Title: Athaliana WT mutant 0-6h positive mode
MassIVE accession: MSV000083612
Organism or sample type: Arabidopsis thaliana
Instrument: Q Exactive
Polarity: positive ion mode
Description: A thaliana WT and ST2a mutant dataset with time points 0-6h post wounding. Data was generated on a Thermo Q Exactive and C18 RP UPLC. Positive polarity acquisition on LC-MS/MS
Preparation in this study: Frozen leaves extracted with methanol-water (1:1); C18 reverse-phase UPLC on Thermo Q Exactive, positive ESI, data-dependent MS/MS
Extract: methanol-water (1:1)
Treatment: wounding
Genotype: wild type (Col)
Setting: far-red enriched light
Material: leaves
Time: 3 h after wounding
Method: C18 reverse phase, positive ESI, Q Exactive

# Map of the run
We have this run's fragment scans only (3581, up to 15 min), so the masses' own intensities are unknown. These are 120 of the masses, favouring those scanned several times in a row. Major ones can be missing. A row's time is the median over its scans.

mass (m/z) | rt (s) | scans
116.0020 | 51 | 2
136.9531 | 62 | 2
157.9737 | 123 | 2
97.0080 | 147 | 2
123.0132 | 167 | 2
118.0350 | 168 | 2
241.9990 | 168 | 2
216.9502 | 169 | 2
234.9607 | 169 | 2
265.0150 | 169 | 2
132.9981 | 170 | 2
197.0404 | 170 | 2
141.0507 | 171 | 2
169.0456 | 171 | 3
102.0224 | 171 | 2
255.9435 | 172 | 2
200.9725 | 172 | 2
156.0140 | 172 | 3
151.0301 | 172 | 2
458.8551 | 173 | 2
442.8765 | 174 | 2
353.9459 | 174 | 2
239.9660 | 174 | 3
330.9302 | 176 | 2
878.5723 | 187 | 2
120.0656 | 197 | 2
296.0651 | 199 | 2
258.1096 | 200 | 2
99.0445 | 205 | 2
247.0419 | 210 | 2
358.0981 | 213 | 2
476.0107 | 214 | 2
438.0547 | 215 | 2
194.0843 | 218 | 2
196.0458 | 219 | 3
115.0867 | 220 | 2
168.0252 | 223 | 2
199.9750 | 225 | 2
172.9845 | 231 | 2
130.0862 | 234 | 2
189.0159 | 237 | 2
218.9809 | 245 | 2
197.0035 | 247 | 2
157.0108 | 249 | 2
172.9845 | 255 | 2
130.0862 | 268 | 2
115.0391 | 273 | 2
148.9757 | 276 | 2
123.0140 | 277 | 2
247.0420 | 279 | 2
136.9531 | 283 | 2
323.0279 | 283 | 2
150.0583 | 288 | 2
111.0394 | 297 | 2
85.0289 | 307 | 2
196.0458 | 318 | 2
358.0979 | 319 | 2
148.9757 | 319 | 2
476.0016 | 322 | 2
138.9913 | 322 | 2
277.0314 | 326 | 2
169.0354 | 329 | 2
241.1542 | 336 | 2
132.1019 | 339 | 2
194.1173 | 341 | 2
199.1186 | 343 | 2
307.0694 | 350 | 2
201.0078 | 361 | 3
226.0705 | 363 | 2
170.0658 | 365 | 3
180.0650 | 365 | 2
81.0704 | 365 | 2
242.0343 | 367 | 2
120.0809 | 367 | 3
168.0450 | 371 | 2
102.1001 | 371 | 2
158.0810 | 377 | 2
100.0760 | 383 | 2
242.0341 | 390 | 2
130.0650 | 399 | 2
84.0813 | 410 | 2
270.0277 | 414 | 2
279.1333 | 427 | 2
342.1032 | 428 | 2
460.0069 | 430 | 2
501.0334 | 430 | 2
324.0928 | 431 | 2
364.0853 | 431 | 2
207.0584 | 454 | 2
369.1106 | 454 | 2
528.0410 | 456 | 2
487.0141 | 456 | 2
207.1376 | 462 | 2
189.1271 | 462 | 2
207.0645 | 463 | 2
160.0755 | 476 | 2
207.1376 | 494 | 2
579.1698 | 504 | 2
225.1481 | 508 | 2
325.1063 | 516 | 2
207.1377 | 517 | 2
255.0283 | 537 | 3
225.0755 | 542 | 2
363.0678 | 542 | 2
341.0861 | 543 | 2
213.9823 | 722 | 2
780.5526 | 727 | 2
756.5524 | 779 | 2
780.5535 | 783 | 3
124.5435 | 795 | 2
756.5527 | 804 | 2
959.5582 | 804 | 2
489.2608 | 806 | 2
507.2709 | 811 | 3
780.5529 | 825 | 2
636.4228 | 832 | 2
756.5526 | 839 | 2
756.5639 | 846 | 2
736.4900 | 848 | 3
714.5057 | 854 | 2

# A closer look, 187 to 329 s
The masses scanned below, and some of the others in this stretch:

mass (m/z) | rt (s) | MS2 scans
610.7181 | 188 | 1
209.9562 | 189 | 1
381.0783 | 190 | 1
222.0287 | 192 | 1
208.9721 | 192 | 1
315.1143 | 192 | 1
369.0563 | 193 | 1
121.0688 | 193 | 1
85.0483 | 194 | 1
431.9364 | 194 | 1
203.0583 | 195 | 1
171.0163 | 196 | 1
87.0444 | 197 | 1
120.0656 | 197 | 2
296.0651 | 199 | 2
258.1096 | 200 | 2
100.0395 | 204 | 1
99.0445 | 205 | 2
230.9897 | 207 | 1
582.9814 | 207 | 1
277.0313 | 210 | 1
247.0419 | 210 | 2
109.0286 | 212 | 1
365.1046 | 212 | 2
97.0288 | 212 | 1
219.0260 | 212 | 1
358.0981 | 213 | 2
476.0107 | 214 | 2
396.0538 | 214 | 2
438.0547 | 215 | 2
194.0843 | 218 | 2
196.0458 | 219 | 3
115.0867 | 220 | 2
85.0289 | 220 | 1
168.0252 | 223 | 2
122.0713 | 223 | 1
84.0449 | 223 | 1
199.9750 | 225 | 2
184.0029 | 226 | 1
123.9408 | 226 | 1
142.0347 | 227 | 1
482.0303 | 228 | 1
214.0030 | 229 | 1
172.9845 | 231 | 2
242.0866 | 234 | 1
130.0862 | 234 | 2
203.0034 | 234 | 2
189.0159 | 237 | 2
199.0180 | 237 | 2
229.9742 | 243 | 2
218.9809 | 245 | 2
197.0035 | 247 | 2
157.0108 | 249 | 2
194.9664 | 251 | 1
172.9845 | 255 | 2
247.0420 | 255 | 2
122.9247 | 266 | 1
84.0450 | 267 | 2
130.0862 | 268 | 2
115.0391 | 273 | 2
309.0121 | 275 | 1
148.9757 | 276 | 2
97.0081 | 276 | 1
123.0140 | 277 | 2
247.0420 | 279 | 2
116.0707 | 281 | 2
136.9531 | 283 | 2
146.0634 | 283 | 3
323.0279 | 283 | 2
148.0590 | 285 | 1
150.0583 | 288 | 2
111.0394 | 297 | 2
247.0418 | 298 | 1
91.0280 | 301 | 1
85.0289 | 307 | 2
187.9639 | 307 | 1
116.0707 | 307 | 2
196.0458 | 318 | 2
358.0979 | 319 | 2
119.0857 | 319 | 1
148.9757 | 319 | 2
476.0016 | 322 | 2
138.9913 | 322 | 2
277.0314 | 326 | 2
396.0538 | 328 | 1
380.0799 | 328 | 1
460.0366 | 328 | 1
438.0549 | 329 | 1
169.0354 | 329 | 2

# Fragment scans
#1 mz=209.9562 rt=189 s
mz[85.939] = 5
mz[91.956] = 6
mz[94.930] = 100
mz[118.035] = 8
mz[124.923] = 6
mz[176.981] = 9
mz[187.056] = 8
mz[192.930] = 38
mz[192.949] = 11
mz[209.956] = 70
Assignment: Likely inorganic or metal-containing ion. Confidence 0.80.

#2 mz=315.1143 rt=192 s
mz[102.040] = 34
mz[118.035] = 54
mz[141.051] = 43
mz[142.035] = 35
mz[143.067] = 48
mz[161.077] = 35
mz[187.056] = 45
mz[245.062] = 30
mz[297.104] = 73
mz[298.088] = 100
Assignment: Precursor loses NH3 to 298.088, H2O to 297.104. Formula: undetermined. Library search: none.

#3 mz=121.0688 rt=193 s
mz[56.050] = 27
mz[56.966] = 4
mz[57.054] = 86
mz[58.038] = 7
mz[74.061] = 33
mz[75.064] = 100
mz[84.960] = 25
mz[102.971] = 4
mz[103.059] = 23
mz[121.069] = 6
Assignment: The ion is C4H10NO3+. What was isolated is the M+1 isotope of that ion.

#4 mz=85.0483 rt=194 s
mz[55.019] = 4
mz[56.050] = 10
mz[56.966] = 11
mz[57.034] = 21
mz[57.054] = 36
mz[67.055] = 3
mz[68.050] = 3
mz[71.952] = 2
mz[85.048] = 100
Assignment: Precursor loses CO to 57.054. Formula: undetermined. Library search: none.

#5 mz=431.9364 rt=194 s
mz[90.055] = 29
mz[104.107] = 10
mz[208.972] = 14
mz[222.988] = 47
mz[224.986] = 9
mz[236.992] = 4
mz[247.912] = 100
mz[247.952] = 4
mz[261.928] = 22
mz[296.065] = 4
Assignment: By mass alone: 104.107 C5H14NO+, 90.055 C3H8NO2+. Formula: undetermined. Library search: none.

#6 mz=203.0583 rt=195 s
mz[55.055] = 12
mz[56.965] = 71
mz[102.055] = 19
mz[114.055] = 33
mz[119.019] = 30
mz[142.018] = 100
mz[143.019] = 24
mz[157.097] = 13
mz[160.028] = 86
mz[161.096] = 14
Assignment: By mass alone: 114.055 C5H8NO2+, 102.055 C4H8NO2+, 55.055 C4H7+. Formula: undetermined. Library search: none.

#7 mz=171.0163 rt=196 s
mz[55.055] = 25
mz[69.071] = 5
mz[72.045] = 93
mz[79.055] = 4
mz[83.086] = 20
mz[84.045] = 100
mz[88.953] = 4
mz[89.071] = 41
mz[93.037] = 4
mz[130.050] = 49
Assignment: Formula: undetermined. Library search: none.

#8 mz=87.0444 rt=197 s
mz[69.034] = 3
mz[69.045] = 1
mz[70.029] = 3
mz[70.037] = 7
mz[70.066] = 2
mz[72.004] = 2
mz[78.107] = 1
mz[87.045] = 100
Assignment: Precursor loses H2O to 69.034. By mass alone: 69.034 C4H5O+. Formula: undetermined. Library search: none.

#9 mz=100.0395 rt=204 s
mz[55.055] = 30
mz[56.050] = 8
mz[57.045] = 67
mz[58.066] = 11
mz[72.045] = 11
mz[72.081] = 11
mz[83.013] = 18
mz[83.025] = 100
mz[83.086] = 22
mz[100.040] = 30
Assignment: Ion formula probably C4H6NO2+. This spectrum alone may not be enough to confirm it.

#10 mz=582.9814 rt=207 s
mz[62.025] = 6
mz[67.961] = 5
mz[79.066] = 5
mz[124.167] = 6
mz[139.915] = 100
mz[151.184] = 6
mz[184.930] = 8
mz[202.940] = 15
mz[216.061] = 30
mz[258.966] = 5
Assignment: Likely inorganic or metal-containing ion. Confidence 0.65.

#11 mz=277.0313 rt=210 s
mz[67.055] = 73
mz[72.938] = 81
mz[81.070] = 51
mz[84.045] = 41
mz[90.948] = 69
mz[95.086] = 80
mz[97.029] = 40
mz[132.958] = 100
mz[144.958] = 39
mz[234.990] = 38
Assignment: By mass alone: 97.029 C5H5O2+, 67.055 C5H7+. Formula: undetermined. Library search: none.

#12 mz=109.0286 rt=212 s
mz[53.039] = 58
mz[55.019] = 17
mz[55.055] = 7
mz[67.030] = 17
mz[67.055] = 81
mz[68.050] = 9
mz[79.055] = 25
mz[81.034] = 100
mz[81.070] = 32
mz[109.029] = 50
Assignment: Ion formula probably C6H5O2+. Confidence 0.76.
Annotated peaks: 53.039 C4H5+; 55.019 C3H3O+; 81.034 C5H5O+; 109.029 C6H5O2+ precursor

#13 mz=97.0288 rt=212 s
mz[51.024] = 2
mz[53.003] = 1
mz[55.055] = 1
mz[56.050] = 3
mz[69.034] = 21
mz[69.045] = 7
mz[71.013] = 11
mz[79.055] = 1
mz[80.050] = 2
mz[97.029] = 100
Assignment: Precursor loses CO to 69.034. By mass alone: 71.013 C3H3O2+, 69.034 C4H5O+, 51.024 C4H3+. Formula: undetermined. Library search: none.

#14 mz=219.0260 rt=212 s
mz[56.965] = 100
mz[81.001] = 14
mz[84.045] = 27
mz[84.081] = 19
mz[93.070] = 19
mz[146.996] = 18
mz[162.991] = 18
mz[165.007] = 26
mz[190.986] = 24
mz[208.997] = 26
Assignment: Formula: undetermined. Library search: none.

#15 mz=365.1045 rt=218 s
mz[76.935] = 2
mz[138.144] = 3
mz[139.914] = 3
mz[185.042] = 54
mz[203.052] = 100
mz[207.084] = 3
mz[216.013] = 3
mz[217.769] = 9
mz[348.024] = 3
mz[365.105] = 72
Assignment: C12H22NaO11+; most likely C12H22O11 as [M+Na]+. No structure assigned. Confidence 0.82.
Annotated peaks: 185.042 C6H10NaO5+; 203.052 C6H12NaO6+; 365.105 C12H22NaO11+ precursor

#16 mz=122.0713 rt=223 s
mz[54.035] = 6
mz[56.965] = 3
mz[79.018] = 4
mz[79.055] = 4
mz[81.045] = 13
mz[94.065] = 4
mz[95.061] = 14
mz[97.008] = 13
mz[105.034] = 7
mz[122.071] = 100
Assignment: Precursor loses HCN to 95.061. By mass alone: 95.061 C5H7N2+, 94.065 C6H8N+, 81.045 C4H5N2+, 79.055 C6H7+, 79.018 C5H3O+, 54.035 C3H4N+. Formula: undetermined. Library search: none.

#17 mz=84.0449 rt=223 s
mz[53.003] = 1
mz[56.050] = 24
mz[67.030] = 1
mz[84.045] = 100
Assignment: Ion formula probably C4H6NO+. Confidence 0.83.
Annotated peaks: 56.050 C3H6N+; 84.045 C4H6NO+ precursor

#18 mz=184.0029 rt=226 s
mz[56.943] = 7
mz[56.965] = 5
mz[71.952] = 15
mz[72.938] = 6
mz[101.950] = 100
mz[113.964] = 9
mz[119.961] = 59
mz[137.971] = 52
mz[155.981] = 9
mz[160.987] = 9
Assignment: Likely inorganic or metal-containing ion. Confidence 0.80.

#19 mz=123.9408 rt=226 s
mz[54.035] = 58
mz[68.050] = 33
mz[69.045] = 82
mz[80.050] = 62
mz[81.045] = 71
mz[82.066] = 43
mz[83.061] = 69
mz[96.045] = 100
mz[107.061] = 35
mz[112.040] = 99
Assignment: Formula: undetermined. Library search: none.

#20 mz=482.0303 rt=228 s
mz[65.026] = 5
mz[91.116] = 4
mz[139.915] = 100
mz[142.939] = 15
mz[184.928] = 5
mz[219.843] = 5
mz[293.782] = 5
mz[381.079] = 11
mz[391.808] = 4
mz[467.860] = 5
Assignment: Likely inorganic or metal-containing ion. Confidence 0.80.

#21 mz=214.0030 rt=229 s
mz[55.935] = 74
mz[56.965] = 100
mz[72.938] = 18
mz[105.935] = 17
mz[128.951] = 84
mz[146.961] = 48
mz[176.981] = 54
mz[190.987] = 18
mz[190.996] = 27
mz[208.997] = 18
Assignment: Likely inorganic or metal-containing ion. Confidence 0.80.

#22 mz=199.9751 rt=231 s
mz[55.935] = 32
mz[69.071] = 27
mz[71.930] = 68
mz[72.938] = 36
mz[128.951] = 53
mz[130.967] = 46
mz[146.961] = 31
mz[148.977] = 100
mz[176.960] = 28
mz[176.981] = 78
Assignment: Likely inorganic or metal-containing ion. Confidence 0.80.

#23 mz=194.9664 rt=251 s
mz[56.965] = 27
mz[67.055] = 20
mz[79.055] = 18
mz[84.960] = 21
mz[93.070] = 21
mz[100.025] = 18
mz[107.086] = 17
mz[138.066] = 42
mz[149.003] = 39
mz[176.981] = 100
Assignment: Formula: undetermined. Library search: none.

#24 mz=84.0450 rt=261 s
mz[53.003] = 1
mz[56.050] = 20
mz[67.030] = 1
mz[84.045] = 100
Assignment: Ion formula probably C4H6NO+. Confidence 0.83.
Annotated peaks: 56.050 C3H6N+; 84.045 C4H6NO+ precursor

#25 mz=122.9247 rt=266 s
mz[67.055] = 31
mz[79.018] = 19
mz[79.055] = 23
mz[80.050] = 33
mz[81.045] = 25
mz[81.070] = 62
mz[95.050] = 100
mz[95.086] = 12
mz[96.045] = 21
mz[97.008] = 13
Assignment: Formula: undetermined. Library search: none.

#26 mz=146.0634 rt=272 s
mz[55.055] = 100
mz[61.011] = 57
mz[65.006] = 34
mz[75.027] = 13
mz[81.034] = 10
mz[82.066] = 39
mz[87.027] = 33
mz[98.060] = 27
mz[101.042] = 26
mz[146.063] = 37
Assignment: [M+H]+ of C6H11NOS; a weak lead is 5-methylsulfinylpentyl nitrile, C[S+]([O-])CCCCC#N or something close to it. Confidence 0.51. Class: Sulfoxides.
Annotated peaks: 55.055 C4H7+; 61.011 C2H5S+; 65.006 CH5OS+; 75.027 C3H7S+; 81.034 C5H5O+; 82.066 C5H8N+; 87.027 C4H7S+; 98.060 C5H8NO+; 101.042 C5H9S+; 146.063 C6H12NOS+ precursor
Chance of each structure for C6H11NOS [M+H]+: 5-methylsulfinylpentyl nitrile, C[S+]([O-])CCCCC#N: 39%; none of these: 61%

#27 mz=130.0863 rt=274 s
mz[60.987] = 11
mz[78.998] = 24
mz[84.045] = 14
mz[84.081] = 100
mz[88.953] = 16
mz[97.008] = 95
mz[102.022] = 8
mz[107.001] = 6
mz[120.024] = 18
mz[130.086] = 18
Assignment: The ion is C6H12NO2+. Some main peaks are unassigned, so the spectrum may be mixed.

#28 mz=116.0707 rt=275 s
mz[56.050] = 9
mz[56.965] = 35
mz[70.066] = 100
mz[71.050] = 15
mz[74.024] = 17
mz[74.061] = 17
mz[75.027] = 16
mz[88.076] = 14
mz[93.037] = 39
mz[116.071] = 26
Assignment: C5H10NO2+; most likely C5H9NO2 as [M+H]+. No structure assigned. Confidence 0.95.
Annotated peaks: 56.050 C3H6N+; 70.066 C4H8N+; 71.050 C4H7O+; 74.024 C2H4NO2+; 74.061 C3H8NO+; 88.076 C4H10NO+; 116.071 C5H10NO2+ precursor
Chance of each structure for C5H9NO2 [M+H]+: Allylglycine, C=CCC(N)C(=O)O: 8%; Proline, O=C(O)C1CCCN1: 8%; 3-amino-5-methyloxolan-2-one, CC1CC(N)C(=O)O1: 4%; none of these: 80%

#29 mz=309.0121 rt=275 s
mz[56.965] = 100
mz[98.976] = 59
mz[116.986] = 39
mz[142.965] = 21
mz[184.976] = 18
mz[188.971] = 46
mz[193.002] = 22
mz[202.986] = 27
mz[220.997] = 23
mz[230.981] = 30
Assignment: Likely inorganic or metal-containing ion. Confidence 0.80.

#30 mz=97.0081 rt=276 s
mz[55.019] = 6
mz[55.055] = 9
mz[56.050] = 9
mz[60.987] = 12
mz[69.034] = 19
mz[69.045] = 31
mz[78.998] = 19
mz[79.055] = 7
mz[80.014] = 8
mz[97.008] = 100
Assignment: Precursor loses H2O to 78.998, 2 H2O to 60.987. Formula: undetermined. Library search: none.

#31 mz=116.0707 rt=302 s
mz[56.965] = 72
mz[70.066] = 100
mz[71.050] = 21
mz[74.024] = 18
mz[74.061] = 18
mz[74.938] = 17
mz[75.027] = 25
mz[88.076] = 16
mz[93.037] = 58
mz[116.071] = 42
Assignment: C5H10NO2+; most likely C5H9NO2 as [M+H]+. No structure assigned. Confidence 0.95.
Annotated peaks: 70.066 C4H8N+; 71.050 C4H7O+; 74.024 C2H4NO2+; 74.061 C3H8NO+; 88.076 C4H10NO+; 116.071 C5H10NO2+ precursor
Chance of each structure for C5H9NO2 [M+H]+: Allylglycine, C=CCC(N)C(=O)O: 8%; Proline, O=C(O)C1CCCN1: 8%; 3-amino-5-methyloxolan-2-one, CC1CC(N)C(=O)O1: 4%; none of these: 80%

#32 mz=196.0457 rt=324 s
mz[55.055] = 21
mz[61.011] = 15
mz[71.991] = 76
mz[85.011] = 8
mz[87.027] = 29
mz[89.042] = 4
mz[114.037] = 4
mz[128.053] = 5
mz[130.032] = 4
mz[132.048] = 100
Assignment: C6H14NO2S2+; most likely C6H13NO2S2 as [M+H]+. No structure assigned. Confidence 0.99.
Annotated peaks: 55.055 C4H7+; 61.011 C2H5S+; 71.991 C2H2NS+; 85.011 C4H5S+; 87.027 C4H7S+; 114.037 C5H8NS+; 128.053 C6H10NS+; 132.048 C5H10NOS+

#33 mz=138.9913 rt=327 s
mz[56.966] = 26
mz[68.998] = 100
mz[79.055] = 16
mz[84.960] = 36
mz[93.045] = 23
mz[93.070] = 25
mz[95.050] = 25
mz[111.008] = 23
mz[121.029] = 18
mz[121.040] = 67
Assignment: Precursor loses 3 H2O to 84.960. Formula: undetermined. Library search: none.

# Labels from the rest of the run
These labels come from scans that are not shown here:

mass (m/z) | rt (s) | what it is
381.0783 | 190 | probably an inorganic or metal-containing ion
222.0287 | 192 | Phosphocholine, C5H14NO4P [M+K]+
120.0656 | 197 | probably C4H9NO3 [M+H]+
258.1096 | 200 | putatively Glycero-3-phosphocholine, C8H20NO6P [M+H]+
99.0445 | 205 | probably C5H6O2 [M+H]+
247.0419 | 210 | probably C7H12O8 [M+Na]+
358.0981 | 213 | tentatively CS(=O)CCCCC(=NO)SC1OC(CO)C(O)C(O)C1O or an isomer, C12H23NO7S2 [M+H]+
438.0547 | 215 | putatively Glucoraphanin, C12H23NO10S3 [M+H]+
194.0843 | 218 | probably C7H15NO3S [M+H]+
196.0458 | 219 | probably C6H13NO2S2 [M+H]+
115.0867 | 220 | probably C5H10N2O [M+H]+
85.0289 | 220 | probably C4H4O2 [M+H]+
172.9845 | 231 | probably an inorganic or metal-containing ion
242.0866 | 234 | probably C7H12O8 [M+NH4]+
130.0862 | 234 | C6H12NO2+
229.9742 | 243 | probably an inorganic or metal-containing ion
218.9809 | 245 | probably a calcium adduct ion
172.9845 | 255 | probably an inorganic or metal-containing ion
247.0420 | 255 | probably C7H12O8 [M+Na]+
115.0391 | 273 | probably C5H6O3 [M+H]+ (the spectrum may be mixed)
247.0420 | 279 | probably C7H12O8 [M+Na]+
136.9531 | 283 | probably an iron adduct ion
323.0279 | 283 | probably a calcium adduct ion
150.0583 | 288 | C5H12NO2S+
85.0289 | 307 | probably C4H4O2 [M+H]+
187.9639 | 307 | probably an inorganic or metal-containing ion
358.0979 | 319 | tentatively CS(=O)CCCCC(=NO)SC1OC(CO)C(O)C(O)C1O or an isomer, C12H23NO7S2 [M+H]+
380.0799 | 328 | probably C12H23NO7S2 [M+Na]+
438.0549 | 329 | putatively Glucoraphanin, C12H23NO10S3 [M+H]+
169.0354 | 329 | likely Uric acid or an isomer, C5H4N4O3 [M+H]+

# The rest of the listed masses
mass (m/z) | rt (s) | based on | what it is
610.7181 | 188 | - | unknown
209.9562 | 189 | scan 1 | probably an inorganic or metal-containing ion
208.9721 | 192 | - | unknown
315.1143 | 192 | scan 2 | unknown
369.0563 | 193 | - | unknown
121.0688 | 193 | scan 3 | perhaps an isotope peak of C4H10NO3+
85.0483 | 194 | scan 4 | unknown
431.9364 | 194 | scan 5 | unknown
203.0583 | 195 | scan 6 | unknown
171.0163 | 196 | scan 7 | unknown
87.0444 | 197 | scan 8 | unknown
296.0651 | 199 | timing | probably [M+K]+ of the molecule that gives 258.1096 (putatively Glycero-3-phosphocholine)
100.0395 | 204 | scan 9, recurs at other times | tentatively C4H6NO2+ (perhaps background, or a peak's tail)
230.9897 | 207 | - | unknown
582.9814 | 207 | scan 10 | probably an inorganic or metal-containing ion
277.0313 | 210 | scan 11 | unknown
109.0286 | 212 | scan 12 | tentatively C6H5O2+
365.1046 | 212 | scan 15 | probably C12H22O11 [M+Na]+
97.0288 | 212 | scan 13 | unknown
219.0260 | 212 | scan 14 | unknown
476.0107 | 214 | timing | probably [M+K]+ of the molecule that gives 438.0547 (putatively Glucoraphanin)
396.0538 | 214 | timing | probably [M+K]+ of the molecule that gives 358.0981 (tentatively CS(=O)CCCCC(=NO)SC1OC(CO)C(O)C(O)C1O or an isomer)
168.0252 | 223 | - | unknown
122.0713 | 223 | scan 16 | unknown
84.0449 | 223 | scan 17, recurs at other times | tentatively C4H6NO+ (perhaps background, or a peak's tail)
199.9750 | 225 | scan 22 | probably an inorganic or metal-containing ion
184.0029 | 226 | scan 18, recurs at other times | probably an inorganic or metal-containing ion (perhaps background, or a peak's tail)
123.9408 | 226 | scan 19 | unknown
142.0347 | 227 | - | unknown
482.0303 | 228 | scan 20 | probably an inorganic or metal-containing ion
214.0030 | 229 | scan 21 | probably an inorganic or metal-containing ion
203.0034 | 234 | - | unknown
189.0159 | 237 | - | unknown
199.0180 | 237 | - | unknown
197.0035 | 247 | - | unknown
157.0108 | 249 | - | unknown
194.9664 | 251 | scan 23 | unknown
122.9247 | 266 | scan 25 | unknown
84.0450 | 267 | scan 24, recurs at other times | tentatively C4H6NO+ (perhaps background, or a peak's tail)
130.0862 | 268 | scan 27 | probably C6H12NO2+ (the spectrum may be mixed)
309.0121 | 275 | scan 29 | probably an inorganic or metal-containing ion
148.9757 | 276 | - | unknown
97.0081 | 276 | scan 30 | unknown
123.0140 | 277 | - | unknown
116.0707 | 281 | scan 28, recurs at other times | probably C5H9NO2 [M+H]+ (perhaps background, or a peak's tail)
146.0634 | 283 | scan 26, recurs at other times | tentatively 5-methylsulfinylpentyl nitrile or an isomer, C6H11NOS [M+H]+ (perhaps background, or a peak's tail)
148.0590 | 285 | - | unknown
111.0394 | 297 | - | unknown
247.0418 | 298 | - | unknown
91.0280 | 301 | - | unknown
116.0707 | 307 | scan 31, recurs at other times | probably C5H9NO2 [M+H]+ (perhaps background, or a peak's tail)
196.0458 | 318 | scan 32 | probably C6H13NO2S2 [M+H]+
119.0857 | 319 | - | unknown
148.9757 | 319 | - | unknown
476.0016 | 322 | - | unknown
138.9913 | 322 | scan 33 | unknown
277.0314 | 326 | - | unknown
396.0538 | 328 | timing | probably [M+K]+ of the molecule that gives 380.0799 (C12H23NO7S2)
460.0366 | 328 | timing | probably [M+Na]+ of the molecule that gives 438.0549 (putatively Glucoraphanin)

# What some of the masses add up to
- At 200 s, 2 masses probably come from one molecule, putatively Glycero-3-phosphocholine (C8H20NO6P): 258.1096 [M+H]+ and 296.0651 [M+K]+.
- At 213 s, 2 masses probably come from one molecule, tentatively CS(=O)CCCCC(=NO)SC1OC(CO)C(O)C(O)C1O or an isomer (C12H23NO7S2): 358.0981 [M+H]+ and 396.0538 [M+K]+.
- At 215 s, 2 masses probably come from one molecule, putatively Glucoraphanin (C12H23NO10S3): 438.0547 [M+H]+ and 476.0107 [M+K]+.
- At 328 s, 2 masses probably come from one molecule, C12H23NO7S2: 380.0799 [M+Na]+ and 396.0538 [M+K]+.
- At 329 s, 2 masses probably come from one molecule, putatively Glucoraphanin (C12H23NO10S3): 438.0549 [M+H]+ and 460.0366 [M+Na]+.